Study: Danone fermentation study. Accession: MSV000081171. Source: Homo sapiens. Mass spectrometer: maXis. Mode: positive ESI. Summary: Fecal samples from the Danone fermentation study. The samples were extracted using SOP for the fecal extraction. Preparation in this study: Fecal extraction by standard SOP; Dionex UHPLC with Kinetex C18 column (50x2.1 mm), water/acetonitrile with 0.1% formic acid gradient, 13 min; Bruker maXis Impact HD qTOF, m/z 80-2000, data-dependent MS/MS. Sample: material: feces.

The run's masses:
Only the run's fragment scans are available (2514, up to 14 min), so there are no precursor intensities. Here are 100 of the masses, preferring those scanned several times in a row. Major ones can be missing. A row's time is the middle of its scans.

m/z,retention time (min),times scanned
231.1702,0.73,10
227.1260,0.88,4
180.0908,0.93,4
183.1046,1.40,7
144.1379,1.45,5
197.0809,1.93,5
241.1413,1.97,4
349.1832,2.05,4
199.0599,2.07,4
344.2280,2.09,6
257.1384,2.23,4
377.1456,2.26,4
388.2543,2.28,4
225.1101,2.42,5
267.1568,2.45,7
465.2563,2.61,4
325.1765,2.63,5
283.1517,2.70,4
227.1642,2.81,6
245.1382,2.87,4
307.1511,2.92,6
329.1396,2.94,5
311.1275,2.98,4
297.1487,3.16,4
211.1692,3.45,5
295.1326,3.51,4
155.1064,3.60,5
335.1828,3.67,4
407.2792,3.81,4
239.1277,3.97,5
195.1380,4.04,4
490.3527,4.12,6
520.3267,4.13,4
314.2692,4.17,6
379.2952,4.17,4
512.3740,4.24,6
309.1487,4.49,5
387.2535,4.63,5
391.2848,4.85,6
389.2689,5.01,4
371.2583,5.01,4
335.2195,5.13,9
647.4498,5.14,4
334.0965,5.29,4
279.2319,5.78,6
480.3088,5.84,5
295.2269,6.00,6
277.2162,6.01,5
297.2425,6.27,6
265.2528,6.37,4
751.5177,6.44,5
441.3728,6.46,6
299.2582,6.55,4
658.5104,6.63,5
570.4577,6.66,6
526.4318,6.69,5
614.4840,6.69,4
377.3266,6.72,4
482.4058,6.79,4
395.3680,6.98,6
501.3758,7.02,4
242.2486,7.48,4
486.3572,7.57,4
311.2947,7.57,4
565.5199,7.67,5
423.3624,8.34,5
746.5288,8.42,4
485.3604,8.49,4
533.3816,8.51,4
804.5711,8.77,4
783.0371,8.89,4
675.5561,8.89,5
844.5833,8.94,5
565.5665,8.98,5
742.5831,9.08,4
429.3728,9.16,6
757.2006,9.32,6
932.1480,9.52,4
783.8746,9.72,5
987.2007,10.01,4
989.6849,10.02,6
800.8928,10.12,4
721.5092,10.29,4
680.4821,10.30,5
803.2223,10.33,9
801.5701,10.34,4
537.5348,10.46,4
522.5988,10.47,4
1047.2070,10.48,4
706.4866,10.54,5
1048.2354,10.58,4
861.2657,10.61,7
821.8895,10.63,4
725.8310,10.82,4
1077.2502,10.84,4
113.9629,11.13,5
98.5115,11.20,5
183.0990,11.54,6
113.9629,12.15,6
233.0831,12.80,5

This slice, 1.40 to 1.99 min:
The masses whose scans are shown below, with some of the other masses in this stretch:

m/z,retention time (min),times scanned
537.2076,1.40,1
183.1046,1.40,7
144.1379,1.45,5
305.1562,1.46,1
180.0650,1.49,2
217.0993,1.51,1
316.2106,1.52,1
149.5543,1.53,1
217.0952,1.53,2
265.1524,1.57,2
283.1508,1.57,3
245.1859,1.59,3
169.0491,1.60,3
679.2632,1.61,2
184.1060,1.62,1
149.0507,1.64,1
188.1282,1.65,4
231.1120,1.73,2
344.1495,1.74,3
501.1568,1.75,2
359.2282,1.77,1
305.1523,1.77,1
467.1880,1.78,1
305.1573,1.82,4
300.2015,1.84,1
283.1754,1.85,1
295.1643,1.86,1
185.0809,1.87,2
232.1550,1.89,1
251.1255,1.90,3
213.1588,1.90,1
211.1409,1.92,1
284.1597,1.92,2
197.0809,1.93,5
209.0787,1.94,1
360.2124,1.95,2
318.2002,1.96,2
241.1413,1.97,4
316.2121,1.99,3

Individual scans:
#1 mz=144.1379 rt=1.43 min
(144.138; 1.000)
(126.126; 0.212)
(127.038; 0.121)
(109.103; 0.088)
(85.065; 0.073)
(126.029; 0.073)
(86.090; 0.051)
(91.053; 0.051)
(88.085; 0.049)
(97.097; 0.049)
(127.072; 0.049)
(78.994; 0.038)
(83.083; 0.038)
Neutral losses: H2O to 126.126, C3H9N to 85.065. Composition C8H18NO+; not identified further. This scan alone may not settle the call.

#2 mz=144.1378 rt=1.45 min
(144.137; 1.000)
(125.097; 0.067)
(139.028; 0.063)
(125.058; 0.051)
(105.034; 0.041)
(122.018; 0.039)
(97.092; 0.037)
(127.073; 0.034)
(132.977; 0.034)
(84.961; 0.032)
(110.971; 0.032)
Tentative composition C8H18NO+. This scan alone may not settle the call.

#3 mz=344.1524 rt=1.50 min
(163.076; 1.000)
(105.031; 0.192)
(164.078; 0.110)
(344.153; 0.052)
Candidate ion formulas, none certain: C19H23ClN3O+ 0.25.

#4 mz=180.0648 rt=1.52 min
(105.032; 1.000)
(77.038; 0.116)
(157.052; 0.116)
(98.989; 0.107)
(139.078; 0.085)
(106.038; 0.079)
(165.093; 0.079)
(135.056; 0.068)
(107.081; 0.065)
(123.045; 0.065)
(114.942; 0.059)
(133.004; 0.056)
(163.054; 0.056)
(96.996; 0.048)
Neutral losses: C2H5NO2 to 105.032. Tentative composition C9H10NO3+. This scan alone may not settle the call. Some main peaks are unassigned, so the spectrum may be mixed.

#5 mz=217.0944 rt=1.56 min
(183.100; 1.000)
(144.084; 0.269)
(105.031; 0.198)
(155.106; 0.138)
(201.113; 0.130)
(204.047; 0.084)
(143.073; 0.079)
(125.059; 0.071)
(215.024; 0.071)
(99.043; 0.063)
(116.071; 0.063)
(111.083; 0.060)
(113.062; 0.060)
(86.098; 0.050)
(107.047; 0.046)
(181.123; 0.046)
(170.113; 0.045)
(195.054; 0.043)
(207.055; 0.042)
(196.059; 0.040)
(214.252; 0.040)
Fragments with one fitting formula: 125.059 C7H9O2+.

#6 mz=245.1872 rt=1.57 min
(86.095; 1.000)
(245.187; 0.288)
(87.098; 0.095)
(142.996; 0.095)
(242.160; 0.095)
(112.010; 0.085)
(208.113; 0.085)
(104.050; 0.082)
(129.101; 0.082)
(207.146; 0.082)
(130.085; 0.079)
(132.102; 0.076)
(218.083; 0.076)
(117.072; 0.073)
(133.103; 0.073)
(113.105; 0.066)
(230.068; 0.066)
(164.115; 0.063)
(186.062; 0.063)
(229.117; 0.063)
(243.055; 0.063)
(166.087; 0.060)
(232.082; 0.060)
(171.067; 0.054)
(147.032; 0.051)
Fragments with one fitting formula: 132.102 C6H14NO2+, 129.101 C6H13N2O+.

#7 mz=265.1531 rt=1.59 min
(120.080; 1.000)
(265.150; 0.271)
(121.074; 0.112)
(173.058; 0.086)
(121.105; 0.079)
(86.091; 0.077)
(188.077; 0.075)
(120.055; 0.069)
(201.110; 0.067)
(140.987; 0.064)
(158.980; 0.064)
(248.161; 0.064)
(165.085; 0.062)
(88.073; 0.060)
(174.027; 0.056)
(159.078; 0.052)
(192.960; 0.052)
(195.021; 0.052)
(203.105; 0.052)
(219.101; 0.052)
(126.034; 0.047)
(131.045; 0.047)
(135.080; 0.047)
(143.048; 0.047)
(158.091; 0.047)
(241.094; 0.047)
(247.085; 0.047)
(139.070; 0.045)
Fragments with one fitting formula: 120.080 C8H10N+. Often a marker: 120.080 (phenylalanine immonium); isomers are possible.

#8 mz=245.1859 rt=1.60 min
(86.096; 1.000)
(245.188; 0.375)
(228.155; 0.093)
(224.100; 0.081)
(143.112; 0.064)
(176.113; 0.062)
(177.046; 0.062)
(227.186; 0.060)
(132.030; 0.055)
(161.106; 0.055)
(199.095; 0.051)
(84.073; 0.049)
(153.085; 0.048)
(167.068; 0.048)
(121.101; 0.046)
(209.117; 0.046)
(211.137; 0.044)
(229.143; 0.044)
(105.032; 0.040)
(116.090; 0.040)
Fragments: 121.101 C9H13+, 86.096 C5H12N+. C12H25N2O3+; most likely C12H24N2O3 as [M+H]+. No structure assigned. Estimated probability 0.81. Likely class: Carboxylic acids and derivatives.
Possible structures for C12H24N2O3 [M+H]+ (probability):
- H-Leu-Ile-OH, CCC(C)C(NC(=O)C(N)CC(C)C)C(=O)O: 5%
- Leucylleucine, CC(C)CC(N)C(=O)NC(CC(C)C)C(=O)O: 5%
- NCCCCCNC(=O)CCCCCC(=O)O (in silico): 4%
- other: 86%

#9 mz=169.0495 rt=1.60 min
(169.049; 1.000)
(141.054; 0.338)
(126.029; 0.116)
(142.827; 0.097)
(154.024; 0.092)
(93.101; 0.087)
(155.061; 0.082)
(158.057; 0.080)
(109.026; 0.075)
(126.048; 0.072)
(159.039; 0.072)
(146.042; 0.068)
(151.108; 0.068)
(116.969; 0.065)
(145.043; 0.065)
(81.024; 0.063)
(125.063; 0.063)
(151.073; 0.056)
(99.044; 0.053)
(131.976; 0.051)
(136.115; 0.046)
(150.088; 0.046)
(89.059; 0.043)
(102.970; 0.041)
Neutral losses: CO to 141.054. Fragments: 141.054 C7H9O3+, 99.044 C5H7O2+. C8H9O4+; most likely C8H8O4 as [M+H]+. No structure assigned.

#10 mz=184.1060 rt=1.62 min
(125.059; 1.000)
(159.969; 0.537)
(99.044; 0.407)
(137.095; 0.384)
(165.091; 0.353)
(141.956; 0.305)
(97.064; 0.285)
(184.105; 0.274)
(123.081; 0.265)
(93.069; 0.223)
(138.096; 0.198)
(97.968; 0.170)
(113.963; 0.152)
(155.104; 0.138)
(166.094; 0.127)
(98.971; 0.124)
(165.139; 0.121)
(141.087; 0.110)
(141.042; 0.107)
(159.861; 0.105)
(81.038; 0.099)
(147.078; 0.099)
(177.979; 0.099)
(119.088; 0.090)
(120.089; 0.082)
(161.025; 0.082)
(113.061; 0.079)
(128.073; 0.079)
Fragments with one fitting formula: 125.059 C7H9O2+, 99.044 C5H7O2+, 97.064 C6H9O+.

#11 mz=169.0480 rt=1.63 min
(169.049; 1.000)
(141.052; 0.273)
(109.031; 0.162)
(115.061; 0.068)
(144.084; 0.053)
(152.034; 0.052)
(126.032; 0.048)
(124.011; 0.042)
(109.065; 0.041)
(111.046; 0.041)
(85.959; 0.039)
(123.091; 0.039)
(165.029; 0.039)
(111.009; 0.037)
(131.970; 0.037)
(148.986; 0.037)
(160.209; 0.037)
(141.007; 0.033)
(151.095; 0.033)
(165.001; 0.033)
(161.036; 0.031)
Neutral losses: CO to 141.052. Fragments with one fitting formula: 109.065 C7H9O+.

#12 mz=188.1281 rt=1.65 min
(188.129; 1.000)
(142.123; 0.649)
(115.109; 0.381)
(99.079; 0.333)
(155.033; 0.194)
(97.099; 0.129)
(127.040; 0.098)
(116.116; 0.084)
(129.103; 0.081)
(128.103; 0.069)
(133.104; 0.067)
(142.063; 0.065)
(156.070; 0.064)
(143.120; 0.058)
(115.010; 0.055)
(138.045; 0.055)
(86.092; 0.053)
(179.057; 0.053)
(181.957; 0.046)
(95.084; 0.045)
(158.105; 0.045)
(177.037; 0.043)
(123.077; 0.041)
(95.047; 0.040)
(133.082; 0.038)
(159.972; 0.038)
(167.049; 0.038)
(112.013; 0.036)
Neutral losses: CH2O2 to 142.123. Tentative composition C9H18NO3+.

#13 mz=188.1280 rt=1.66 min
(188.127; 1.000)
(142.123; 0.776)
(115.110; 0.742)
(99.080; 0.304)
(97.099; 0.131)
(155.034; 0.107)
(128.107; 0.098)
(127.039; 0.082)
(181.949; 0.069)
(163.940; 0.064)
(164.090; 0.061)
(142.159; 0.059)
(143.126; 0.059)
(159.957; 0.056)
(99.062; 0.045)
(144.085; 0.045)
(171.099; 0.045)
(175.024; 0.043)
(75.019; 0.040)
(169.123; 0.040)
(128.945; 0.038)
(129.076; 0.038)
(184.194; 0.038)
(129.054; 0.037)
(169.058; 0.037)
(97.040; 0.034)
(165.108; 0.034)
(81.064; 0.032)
Neutral losses: C2H4O2 to 128.107. Composition C9H18NO3+; not identified further. This scan alone may not settle the call.

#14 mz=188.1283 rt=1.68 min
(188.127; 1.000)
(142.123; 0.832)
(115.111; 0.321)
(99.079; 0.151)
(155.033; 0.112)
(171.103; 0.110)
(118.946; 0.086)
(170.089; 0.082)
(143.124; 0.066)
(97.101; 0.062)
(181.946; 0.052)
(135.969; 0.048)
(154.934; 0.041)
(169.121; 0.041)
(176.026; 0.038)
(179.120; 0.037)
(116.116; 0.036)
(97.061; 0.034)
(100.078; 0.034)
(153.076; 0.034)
Neutral losses: CH2O2 to 142.123. Fragments: 115.111 C7H15O+, 97.101 C7H13+. Composition C9H18NO3+; not identified further.

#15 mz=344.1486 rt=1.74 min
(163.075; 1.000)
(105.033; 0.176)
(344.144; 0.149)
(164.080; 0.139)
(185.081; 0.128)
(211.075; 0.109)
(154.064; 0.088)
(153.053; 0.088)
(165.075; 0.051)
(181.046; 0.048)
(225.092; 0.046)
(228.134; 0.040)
Fragments: 163.075 C10H11O2+, 105.033 C7H5O+. Composition C19H22NO5+; not identified further. Estimated probability 0.95.

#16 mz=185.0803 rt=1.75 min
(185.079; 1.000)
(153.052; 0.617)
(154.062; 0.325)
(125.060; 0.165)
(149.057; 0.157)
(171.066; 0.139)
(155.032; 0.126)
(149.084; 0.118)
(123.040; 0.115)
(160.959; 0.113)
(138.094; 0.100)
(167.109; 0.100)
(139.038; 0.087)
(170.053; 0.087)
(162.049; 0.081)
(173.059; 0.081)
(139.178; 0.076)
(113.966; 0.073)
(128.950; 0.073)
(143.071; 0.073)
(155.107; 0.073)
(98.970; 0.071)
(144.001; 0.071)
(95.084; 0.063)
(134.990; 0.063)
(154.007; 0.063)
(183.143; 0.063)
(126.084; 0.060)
Neutral losses: CH4O to 153.052, C2H6O to 139.038, C2H4O2 to 125.060. Composition C9H13O4+; not identified further. This scan alone may not settle the call.

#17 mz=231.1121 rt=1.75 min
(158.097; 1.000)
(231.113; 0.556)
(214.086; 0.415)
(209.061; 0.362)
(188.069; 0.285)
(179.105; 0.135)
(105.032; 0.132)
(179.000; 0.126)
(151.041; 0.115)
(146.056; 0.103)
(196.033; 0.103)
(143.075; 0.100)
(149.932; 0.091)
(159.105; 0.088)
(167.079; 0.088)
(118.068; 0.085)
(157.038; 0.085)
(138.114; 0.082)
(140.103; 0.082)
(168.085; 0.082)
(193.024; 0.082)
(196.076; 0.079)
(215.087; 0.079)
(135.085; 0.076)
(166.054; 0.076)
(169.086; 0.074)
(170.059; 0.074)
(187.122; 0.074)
Tentative composition C13H15N2O2+.

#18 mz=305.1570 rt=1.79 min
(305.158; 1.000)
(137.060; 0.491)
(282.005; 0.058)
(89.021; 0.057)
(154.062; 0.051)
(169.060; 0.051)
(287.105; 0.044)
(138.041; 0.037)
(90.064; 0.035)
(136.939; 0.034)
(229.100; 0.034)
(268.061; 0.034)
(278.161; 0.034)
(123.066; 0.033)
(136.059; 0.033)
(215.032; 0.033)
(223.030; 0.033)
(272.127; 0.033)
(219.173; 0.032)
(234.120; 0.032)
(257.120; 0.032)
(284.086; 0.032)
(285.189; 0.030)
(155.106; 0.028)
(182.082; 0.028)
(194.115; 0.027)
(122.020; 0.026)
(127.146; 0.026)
Fragments with one fitting formula: 169.060 C7H9N2O3+, 155.106 C9H15O2+, 123.066 C5H7N4+.

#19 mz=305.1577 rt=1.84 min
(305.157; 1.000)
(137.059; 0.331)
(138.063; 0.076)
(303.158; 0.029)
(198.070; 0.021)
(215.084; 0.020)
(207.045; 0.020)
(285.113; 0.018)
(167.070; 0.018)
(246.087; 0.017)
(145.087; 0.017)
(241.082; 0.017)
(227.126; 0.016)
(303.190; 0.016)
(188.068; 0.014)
Tentatively Hexaethylene glycol, OCCOCCOCCOCCOCCOCCO (C12H26O7, [M+Na]+). Another ion of the same compound would help confirm this. Estimated probability 0.50.

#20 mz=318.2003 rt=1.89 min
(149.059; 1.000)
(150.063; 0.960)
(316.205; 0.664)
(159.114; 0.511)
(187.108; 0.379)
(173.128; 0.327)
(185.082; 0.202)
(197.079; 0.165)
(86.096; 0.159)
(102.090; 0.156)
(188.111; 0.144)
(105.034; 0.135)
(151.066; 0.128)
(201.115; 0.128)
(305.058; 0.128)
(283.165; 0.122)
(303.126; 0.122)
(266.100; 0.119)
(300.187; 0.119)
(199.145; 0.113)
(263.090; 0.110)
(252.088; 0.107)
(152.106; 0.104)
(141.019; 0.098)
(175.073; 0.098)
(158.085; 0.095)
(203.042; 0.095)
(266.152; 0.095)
Fragments with one fitting formula: 173.128 C8H17N2O2+, 152.106 C9H14NO+, 86.096 C5H12N+. Often a marker: 86.096 (leucine or isoleucine immonium); isomers are possible.

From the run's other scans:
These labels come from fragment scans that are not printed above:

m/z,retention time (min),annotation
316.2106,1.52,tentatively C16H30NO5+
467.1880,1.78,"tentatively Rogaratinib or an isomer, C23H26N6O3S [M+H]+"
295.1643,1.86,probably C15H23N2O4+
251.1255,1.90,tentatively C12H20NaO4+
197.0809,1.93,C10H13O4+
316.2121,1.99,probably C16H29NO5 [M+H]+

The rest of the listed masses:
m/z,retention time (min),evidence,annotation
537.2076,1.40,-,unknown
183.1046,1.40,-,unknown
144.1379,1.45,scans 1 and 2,probably C8H18NO+
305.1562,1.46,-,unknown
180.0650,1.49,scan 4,tentatively C9H10NO3+ (the spectrum may be mixed)
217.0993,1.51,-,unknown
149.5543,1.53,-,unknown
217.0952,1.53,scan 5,unknown
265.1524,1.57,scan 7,unknown
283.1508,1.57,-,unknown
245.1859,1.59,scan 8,probably C12H24N2O3 [M+H]+
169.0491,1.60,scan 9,probably C8H8O4 [M+H]+
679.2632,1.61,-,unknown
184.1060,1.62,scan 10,unknown
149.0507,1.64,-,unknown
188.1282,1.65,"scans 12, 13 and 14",tentatively C9H18NO3+
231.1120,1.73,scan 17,tentatively C13H15N2O2+
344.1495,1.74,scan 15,C19H22NO5+
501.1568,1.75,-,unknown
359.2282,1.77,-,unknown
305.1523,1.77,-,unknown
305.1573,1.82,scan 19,"tentatively Hexaethylene glycol, C12H26O7 [M+Na]+, usually a lab contaminant"
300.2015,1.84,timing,"probably [M+NH4]+ of the molecule that gives 305.1573 (tentatively Hexaethylene glycol), usually a lab contaminant"
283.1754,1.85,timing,"probably [M+H]+ of the molecule that gives 305.1573 (tentatively Hexaethylene glycol), usually a lab contaminant"
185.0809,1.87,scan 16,probably C9H13O4+
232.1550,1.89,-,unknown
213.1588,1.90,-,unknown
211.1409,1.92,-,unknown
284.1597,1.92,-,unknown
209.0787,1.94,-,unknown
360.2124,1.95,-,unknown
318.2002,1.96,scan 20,unknown
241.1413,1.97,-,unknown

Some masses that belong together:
- At 1.82 min, 3 masses probably come from one molecule, tentatively Hexaethylene glycol (C12H26O7), usually a lab contaminant: 305.1573 [M+Na]+, 283.1754 [M+H]+ and 300.2015 [M+NH4]+.